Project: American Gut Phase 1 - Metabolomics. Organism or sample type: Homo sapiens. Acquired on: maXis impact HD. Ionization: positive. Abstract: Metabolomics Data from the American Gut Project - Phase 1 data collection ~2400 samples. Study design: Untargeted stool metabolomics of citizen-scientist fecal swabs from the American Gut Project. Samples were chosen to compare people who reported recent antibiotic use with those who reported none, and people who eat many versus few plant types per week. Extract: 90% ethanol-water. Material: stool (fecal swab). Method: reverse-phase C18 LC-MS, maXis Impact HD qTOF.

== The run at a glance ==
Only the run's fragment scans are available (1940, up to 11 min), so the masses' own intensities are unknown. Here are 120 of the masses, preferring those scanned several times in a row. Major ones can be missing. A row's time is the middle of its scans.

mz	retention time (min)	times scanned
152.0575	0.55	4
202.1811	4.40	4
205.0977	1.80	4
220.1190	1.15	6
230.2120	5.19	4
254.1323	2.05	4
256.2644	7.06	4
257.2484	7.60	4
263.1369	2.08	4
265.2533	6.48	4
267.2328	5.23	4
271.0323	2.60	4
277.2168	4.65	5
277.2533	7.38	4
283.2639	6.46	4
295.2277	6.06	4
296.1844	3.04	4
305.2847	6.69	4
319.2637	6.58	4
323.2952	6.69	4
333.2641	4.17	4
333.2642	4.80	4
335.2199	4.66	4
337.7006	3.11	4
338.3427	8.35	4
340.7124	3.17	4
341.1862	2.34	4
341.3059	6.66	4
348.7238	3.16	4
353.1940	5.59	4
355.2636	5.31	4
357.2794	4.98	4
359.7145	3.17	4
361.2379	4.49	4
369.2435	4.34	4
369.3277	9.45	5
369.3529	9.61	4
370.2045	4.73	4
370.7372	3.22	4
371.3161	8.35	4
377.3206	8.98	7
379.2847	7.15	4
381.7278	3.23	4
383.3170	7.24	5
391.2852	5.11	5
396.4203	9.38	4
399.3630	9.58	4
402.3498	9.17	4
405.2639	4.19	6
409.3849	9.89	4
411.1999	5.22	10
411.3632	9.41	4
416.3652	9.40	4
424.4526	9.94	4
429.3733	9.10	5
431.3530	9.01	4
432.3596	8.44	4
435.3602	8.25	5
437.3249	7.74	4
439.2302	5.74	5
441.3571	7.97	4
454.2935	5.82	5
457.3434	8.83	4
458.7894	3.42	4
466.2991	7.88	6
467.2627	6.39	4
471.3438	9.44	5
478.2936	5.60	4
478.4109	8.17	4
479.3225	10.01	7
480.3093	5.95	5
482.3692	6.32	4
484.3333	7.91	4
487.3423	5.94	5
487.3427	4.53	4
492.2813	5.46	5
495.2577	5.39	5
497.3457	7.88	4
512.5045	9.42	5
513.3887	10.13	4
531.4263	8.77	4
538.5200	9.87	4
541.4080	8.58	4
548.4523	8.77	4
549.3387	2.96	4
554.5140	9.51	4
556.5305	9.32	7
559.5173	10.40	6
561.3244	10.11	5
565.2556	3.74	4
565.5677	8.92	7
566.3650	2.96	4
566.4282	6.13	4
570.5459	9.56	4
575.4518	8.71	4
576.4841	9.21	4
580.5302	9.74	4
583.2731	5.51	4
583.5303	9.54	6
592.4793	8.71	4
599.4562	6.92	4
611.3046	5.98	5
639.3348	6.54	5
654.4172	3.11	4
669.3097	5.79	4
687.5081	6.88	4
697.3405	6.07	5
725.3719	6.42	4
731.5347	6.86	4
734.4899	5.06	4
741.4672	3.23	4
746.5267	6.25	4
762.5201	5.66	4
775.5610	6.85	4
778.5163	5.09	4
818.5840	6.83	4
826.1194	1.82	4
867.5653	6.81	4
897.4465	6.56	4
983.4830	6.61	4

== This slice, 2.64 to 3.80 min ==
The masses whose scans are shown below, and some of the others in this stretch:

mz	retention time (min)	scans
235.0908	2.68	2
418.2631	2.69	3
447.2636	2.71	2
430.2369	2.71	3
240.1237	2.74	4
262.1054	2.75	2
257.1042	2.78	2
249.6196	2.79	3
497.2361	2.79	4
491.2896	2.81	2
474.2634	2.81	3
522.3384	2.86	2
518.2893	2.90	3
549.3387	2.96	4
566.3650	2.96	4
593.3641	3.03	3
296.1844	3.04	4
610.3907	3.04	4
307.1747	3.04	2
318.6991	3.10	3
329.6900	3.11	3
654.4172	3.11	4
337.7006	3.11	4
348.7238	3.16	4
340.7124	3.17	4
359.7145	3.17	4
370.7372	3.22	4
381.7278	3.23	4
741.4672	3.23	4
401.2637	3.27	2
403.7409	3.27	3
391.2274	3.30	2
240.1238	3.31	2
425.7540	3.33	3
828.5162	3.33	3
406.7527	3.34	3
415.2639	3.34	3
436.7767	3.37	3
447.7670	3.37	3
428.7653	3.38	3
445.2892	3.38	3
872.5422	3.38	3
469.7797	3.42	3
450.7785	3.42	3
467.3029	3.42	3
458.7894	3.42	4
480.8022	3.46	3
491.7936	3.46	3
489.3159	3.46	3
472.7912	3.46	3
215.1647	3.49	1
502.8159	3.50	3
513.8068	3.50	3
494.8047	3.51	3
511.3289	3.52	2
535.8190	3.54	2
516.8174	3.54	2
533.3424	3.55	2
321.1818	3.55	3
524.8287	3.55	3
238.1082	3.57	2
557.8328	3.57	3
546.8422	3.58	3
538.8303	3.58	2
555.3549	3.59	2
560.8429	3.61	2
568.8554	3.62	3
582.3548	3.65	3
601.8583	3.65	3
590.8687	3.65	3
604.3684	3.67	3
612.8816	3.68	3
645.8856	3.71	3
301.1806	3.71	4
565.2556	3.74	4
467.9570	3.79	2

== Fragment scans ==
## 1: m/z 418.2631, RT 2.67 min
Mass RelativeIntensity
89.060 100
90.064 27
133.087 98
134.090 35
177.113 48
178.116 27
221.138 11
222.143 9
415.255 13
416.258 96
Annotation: Fragments with one fitting formula: 133.087 C6H13O3+, 89.060 C4H9O2+. Possible markers: 133.087 (polyethylene glycol unit), 89.060 (polyethylene glycol unit). No formula scored well. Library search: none.

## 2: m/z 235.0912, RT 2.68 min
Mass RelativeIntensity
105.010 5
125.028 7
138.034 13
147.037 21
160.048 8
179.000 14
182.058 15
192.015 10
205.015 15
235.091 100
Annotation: No formula scored well. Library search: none.

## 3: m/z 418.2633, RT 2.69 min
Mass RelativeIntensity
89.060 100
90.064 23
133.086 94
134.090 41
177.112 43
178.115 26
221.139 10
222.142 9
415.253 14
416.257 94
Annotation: Fragments with one fitting formula: 133.086 C6H13O3+, 89.060 C4H9O2+. Possible markers: 133.086 (polyethylene glycol unit), 89.060 (polyethylene glycol unit). No formula scored well. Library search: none.

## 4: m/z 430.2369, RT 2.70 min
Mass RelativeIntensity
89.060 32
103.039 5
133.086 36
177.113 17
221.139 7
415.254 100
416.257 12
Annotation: Fragments with one fitting formula: 133.086 C6H13O3+, 89.060 C4H9O2+. Possible markers: 133.086 (polyethylene glycol unit), 89.060 (polyethylene glycol unit). No formula scored well. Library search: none.

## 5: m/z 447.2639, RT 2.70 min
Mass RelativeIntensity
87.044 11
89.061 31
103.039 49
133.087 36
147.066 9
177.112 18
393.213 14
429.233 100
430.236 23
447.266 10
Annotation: Fragments with one fitting formula: 133.087 C6H13O3+, 103.039 C4H7O3+, 89.061 C4H9O2+, 87.044 C4H7O2+. Possible markers: 133.087 (polyethylene glycol unit), 89.061 (polyethylene glycol unit). Tentative formulas, best first: C20H39N4O5S+, score 0.29. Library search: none.

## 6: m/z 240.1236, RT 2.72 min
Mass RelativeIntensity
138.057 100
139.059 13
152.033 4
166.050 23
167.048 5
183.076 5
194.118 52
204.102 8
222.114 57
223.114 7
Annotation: Best ion formula, uncertain: C12H18NO4+. Another ion of the same compound would help confirm this. Estimated probability 0.88.
Peak assignments: m/z 166.050 C8H8NO3+ (C4H10O lost); m/z 194.118 C11H16NO2+ (CH2O2 lost); m/z 222.114 C12H16NO3+ (H2O lost)

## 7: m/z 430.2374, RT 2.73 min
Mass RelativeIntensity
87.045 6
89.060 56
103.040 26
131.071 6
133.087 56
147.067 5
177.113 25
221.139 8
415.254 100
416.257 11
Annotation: Fragments with one fitting formula: 133.087 C6H13O3+, 131.071 C6H11O3+, 103.040 C4H7O3+, 89.060 C4H9O2+, 87.045 C4H7O2+. Possible markers: 133.087 (polyethylene glycol unit), 89.060 (polyethylene glycol unit). No formula scored well. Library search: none.

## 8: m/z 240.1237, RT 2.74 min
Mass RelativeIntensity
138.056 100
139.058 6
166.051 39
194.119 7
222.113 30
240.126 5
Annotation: Ion C12H18NO4+, likely [M+H]+ of C12H17NO4; structure open. Estimated probability 0.99.
Peak assignments: m/z 138.056 C7H8NO2+; m/z 166.051 C8H8NO3+ (C4H10O lost); m/z 194.119 C11H16NO2+ (CH2O2 lost); m/z 222.113 C12H16NO3+ (H2O lost); m/z 240.126 C12H18NO4+ (precursor)

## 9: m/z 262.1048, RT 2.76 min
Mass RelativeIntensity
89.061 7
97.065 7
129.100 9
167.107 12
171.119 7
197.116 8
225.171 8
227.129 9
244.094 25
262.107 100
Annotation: Comes out with scan 8, and together they fit one molecule, C12H17NO4, as [M+H]+ there and [M+Na]+ here. So this ion is probably C12H17NNaO4+.

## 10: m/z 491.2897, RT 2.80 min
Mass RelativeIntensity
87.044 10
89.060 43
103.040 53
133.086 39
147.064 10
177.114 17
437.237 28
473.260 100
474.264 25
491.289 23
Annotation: Fragments with one fitting formula: 103.040 C4H7O3+, 89.060 C4H9O2+, 87.044 C4H7O2+. Possible markers: 89.060 (polyethylene glycol unit). No formula scored well. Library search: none.

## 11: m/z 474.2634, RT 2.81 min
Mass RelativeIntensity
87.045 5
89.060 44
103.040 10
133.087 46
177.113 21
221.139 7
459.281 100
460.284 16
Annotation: Fragments with one fitting formula: 133.087 C6H13O3+, 103.040 C4H7O3+, 89.060 C4H9O2+. Possible markers: 133.087 (polyethylene glycol unit), 89.060 (polyethylene glycol unit). No formula scored well. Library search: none.

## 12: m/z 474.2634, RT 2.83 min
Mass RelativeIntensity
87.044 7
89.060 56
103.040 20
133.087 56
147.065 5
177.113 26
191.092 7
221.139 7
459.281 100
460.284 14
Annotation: Fragments with one fitting formula: 133.087 C6H13O3+, 103.040 C4H7O3+, 89.060 C4H9O2+, 87.044 C4H7O2+. Possible markers: 133.087 (polyethylene glycol unit), 89.060 (polyethylene glycol unit). No formula scored well. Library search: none.

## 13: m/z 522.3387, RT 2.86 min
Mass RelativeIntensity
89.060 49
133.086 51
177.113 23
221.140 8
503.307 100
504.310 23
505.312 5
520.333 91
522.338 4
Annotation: Fragments with one fitting formula: 133.086 C6H13O3+, 89.060 C4H9O2+. Possible markers: 133.086 (polyethylene glycol unit), 89.060 (polyethylene glycol unit). No formula scored well. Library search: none.

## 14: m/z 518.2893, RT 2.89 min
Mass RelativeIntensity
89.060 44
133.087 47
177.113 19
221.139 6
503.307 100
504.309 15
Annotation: Fragments with one fitting formula: 133.087 C6H13O3+, 89.060 C4H9O2+. Possible markers: 133.087 (polyethylene glycol unit), 89.060 (polyethylene glycol unit). No formula scored well. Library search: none.

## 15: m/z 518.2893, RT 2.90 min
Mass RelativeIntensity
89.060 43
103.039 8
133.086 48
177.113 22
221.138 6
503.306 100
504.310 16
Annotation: Fragments with one fitting formula: 133.086 C6H13O3+, 103.039 C4H7O3+, 89.060 C4H9O2+. Possible markers: 133.086 (polyethylene glycol unit), 89.060 (polyethylene glycol unit). No formula scored well. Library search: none.

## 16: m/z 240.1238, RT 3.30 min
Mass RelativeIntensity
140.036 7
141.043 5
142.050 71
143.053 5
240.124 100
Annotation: [M+H]+ of C12H17NO4; best candidate, uncertain: Dihydroisoflavipucine, Cc1cc2c(c(=O)[nH]1)OC(C(O)CC(C)C)O2. Estimated probability 0.64.
Chance of each structure for C12H17NO4 [M+H]+: 0.64 Dihydroisoflavipucine, Cc1cc2c(c(=O)[nH]1)OC(C(O)CC(C)C)O2; 0.36 not listed
Peak assignments: m/z 142.050 C6H8NO3+ (C6H10O lost); m/z 240.124 C12H18NO4+ (precursor)

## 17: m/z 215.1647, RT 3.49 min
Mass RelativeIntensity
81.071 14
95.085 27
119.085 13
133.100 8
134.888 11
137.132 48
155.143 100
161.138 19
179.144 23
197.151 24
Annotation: Best ion formula, uncertain: C12H23O3+. Another ion of the same compound would help confirm this. Estimated probability 0.70.
Peak assignments: m/z 95.085 C7H11+; m/z 119.085 C9H11+; m/z 155.143 C10H19O+ (C2H4O2 lost); m/z 179.144 C12H19O+ (2 H2O lost)

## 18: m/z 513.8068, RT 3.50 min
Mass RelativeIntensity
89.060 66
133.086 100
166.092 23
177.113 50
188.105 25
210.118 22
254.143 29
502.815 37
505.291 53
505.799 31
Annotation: Fragments with one fitting formula: 89.060 C4H9O2+. Possible markers: 89.060 (polyethylene glycol unit). No formula scored well. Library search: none.

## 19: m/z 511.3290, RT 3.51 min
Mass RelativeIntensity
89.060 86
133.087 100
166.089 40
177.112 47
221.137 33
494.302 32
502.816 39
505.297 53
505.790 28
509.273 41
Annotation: Best ion formula, uncertain: C28H47O8+. This scan alone may not settle the call.

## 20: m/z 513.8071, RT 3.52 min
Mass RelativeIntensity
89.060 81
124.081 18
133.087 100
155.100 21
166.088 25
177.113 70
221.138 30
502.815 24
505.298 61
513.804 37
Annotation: Fragments with one fitting formula: 89.060 C4H9O2+. Possible markers: 89.060 (polyethylene glycol unit). No formula scored well. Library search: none.

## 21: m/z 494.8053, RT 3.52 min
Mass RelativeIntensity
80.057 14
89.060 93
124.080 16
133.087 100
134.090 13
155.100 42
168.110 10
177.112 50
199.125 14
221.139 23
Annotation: Fragments with one fitting formula: 133.087 C6H13O3+, 89.060 C4H9O2+. Possible markers: 133.087 (polyethylene glycol unit), 89.060 (polyethylene glycol unit). No formula scored well. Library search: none.

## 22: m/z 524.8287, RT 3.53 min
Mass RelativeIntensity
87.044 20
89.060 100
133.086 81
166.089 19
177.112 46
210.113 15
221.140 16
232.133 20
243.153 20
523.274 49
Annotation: Fragments with one fitting formula: 89.060 C4H9O2+, 87.044 C4H7O2+. Possible markers: 89.060 (polyethylene glycol unit). No formula scored well. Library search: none.

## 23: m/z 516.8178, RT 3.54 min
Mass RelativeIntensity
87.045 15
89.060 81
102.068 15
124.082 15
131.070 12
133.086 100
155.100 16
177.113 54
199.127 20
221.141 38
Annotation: Fragments with one fitting formula: 89.060 C4H9O2+, 87.045 C4H7O2+. Possible markers: 89.060 (polyethylene glycol unit). No formula scored well. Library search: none.

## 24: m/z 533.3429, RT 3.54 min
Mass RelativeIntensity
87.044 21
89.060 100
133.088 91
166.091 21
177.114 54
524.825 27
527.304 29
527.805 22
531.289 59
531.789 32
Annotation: Fragments with one fitting formula: 89.060 C4H9O2+, 87.044 C4H7O2+. Possible markers: 89.060 (polyethylene glycol unit). No formula scored well. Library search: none.

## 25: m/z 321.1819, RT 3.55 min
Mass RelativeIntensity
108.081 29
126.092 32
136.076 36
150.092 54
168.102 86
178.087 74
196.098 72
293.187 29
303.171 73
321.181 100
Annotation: Ion C17H25N2O4+, likely [M+H]+ of C17H24N2O4; structure open. Estimated probability 0.90.
Peak assignments: m/z 108.081 C7H10N+; m/z 126.092 C7H12NO+; m/z 136.076 C8H10NO+; m/z 150.092 C9H12NO+; m/z 168.102 C9H14NO2+; m/z 178.087 C10H12NO2+; m/z 196.098 C10H14NO3+; m/z 293.187 C16H25N2O3+ (CO lost); m/z 303.171 C17H23N2O3+ (H2O lost); m/z 321.181 C17H25N2O4+ (precursor)

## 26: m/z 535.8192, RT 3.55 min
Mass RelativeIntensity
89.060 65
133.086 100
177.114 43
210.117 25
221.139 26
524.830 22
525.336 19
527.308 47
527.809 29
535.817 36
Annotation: Fragments with one fitting formula: 89.060 C4H9O2+. Possible markers: 89.060 (polyethylene glycol unit). No formula scored well. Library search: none.

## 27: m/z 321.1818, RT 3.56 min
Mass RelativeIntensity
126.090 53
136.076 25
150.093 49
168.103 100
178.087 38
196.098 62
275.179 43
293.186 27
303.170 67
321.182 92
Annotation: Ion C17H25N2O4+, likely [M+H]+ of C17H24N2O4; structure open. This scan alone may not settle the call. Estimated probability 0.78.
Peak assignments: m/z 136.076 C8H10NO+; m/z 168.103 C9H14NO2+; m/z 178.087 C10H12NO2+; m/z 196.098 C10H14NO3+; m/z 321.182 C17H25N2O4+ (precursor)

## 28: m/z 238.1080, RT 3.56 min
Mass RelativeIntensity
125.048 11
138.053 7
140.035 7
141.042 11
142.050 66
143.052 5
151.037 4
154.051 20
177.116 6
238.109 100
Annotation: Ion C12H16NO4+, likely [M+H]+ of C12H15NO4; structure open. Estimated probability 0.78.
Chance of each structure: 0.11 Isoflavipucine, Cc1cc2c(c(O)n1)OC(C(=O)CC(C)C)O2 as [M+H]+; 0.03 Cc1cc2c(c(=O)[nH]1)OC(C(O)CC(C)CO)O2 as [M+H-H2O]+ (in silico); 0.86 not listed
Peak assignments: m/z 125.048 C6H7NO2+•; m/z 140.035 C6H6NO3+ (C6H10O lost); m/z 141.042 C6H7NO3+•; m/z 142.050 C6H8NO3+ (C6H8O lost); m/z 154.051 C7H8NO3+ (C5H8O lost); m/z 238.109 C12H16NO4+ (precursor)

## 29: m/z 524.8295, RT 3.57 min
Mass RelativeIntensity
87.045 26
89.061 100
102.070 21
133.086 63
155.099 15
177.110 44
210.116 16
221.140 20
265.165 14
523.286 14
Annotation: Fragments with one fitting formula: 89.061 C4H9O2+, 87.045 C4H7O2+. Possible markers: 89.061 (polyethylene glycol unit). No formula scored well. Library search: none.

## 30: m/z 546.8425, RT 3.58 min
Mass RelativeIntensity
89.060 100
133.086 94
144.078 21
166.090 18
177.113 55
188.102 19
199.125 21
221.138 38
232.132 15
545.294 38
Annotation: Fragments with one fitting formula: 133.086 C6H13O3+, 89.060 C4H9O2+. Possible markers: 133.086 (polyethylene glycol unit), 89.060 (polyethylene glycol unit). No formula scored well. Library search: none.

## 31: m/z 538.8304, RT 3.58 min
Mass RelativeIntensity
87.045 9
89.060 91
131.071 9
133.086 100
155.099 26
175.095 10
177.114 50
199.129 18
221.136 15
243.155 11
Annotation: Fragments with one fitting formula: 131.071 C6H11O3+, 89.060 C4H9O2+, 87.045 C4H7O2+. Possible markers: 89.060 (polyethylene glycol unit). No formula scored well. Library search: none.

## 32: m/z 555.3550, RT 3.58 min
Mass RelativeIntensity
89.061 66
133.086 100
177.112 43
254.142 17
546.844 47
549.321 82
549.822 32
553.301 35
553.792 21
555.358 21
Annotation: Best ion formula, uncertain: C30H51O9+. This scan alone may not settle the call. Much of the strong signal is not assigned to this ion.

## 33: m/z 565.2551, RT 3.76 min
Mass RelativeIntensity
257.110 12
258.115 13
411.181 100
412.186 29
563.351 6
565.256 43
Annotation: Best ion formula, uncertain: C32H33N6O4+. Estimated probability 0.55.
Chance of each structure for C32H32N6O4 [M+H]+: 0.12 O=C1NC(Cc2c[nH]c3cc(-n4cc(CC5NC(=O)C6CCCN6C5=O)c5ccccc54)ccc23)C(=O)N2CCCC12; 0.06 Iso-naseseazine B, O=C1NC(Cc2c[nH]c3cc(C45CC6C(=O)N7CCCC7C(=O)N6C4Nc4ccccc45)ccc23)C(=O)N2CCCC12; 0.04 Aspergilazine A, O=C1C(Cc2c[nH]c3ccc(-n4cc(CC5N=C(O)C6CCCN6C5=O)c5ccccc54)cc23)N=C(O)C2CCCN12; 0.78 not listed
Peak assignments: m/z 258.115 C18H14N2+•; m/z 411.181 C25H23N4O2+; m/z 565.256 C32H33N6O4+ (precursor)

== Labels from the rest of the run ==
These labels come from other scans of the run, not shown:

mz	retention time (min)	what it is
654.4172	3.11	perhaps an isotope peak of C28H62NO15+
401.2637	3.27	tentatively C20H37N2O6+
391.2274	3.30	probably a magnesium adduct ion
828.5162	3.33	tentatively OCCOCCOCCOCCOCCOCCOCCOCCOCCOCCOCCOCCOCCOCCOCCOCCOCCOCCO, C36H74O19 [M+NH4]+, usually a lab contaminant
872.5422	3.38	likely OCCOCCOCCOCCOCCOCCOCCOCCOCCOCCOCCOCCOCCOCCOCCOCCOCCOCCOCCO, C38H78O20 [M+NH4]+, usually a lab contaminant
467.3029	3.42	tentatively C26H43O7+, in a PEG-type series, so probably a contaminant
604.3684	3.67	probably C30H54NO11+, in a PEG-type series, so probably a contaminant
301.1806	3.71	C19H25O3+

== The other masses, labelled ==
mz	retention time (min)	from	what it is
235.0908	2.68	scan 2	not assigned
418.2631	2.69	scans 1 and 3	not assigned
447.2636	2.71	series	likely an ethoxylated polymer, in a series with steps of C2H4O
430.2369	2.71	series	likely an ethoxylated polymer, in a series with steps of C2H4O
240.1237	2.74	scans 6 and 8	probably C12H17NO4 [M+H]+
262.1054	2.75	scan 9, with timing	probably [M+Na]+ of the molecule that gives 240.1237 (C12H17NO4)
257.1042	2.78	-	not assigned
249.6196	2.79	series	likely an ethoxylated polymer, in a series with steps of C2H4O
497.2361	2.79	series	likely an ethoxylated polymer, in a series with steps of C2H4O
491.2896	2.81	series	likely an ethoxylated polymer, in a series with steps of C2H4O
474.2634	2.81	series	likely an ethoxylated polymer, in a series with steps of C2H4O
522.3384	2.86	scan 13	not assigned
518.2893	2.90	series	likely an ethoxylated polymer, in a series with steps of C2H4O
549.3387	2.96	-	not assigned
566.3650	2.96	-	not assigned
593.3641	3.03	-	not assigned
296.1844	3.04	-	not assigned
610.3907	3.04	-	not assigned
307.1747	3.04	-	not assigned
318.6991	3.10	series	likely an ethoxylated polymer, in a series with steps of C2H4O
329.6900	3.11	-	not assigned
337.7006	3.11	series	likely an ethoxylated polymer, in a series with steps of C2H4O
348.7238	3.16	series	likely an ethoxylated polymer, in a series with steps of C2H4O
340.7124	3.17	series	likely an ethoxylated polymer, in a series with steps of C2H4O
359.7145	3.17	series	likely an ethoxylated polymer, in a series with steps of C2H4O
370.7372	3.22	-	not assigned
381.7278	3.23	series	likely an ethoxylated polymer, in a series with steps of C2H4O
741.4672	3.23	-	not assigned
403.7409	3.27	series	likely an ethoxylated polymer, in a series with steps of C2H4O
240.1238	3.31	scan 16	tentatively Dihydroisoflavipucine, C12H17NO4 [M+H]+
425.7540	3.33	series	likely an ethoxylated polymer, in a series with steps of C2H4O
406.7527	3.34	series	likely an ethoxylated polymer, in a series with steps of C2H4O
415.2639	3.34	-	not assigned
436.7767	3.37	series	likely an ethoxylated polymer, in a series with steps of C2H4O
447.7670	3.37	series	likely an ethoxylated polymer, in a series with steps of C2H4O
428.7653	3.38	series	likely an ethoxylated polymer, in a series with steps of C2H4O
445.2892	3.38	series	likely an ethoxylated polymer, in a series with steps of C2H4O
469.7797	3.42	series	likely an ethoxylated polymer, in a series with steps of C2H4O
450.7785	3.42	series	likely an ethoxylated polymer, in a series with steps of C2H4O
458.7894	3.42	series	likely an ethoxylated polymer, in a series with steps of C2H4O
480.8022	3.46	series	likely an ethoxylated polymer, in a series with steps of C2H4O
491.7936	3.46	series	likely an ethoxylated polymer, in a series with steps of C2H4O
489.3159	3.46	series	likely an ethoxylated polymer, in a series with steps of C2H4O
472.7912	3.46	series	likely an ethoxylated polymer, in a series with steps of C2H4O
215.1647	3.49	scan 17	tentatively C12H23O3+
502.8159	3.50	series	likely an ethoxylated polymer, in a series with steps of C2H4O
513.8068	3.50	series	likely an ethoxylated polymer, in a series with steps of C2H4O
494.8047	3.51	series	likely an ethoxylated polymer, in a series with steps of C2H4O
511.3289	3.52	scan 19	tentatively C28H47O8+, in a PEG-type series, so probably a contaminant
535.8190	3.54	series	likely an ethoxylated polymer, in a series with steps of C2H4O
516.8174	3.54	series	likely an ethoxylated polymer, in a series with steps of C2H4O
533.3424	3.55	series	likely an ethoxylated polymer, in a series with steps of C2H4O
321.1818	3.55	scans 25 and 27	probably C17H24N2O4 [M+H]+
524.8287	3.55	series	likely an ethoxylated polymer, in a series with steps of C2H4O
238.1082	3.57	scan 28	probably C12H15NO4 [M+H]+
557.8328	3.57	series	likely an ethoxylated polymer, in a series with steps of C2H4O
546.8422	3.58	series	likely an ethoxylated polymer, in a series with steps of C2H4O
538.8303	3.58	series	likely an ethoxylated polymer, in a series with steps of C2H4O
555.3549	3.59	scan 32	tentatively C30H51O9+ (the spectrum may be mixed), in a PEG-type series, so probably a contaminant
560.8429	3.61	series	likely an ethoxylated polymer, in a series with steps of C2H4O
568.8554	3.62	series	likely an ethoxylated polymer, in a series with steps of C2H4O
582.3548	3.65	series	likely an ethoxylated polymer, in a series with steps of C2H4O
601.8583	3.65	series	likely an ethoxylated polymer, in a series with steps of C2H4O
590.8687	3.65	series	likely an ethoxylated polymer, in a series with steps of C2H4O
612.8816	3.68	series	likely an ethoxylated polymer, in a series with steps of C2H4O
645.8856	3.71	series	likely an ethoxylated polymer, in a series with steps of C2H4O
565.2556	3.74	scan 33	tentatively C32H33N6O4+
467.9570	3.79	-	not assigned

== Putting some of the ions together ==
- At 2.74 min, 2 masses probably come from one molecule, C12H17NO4: 240.1237 [M+H]+ and 262.1054 [M+Na]+.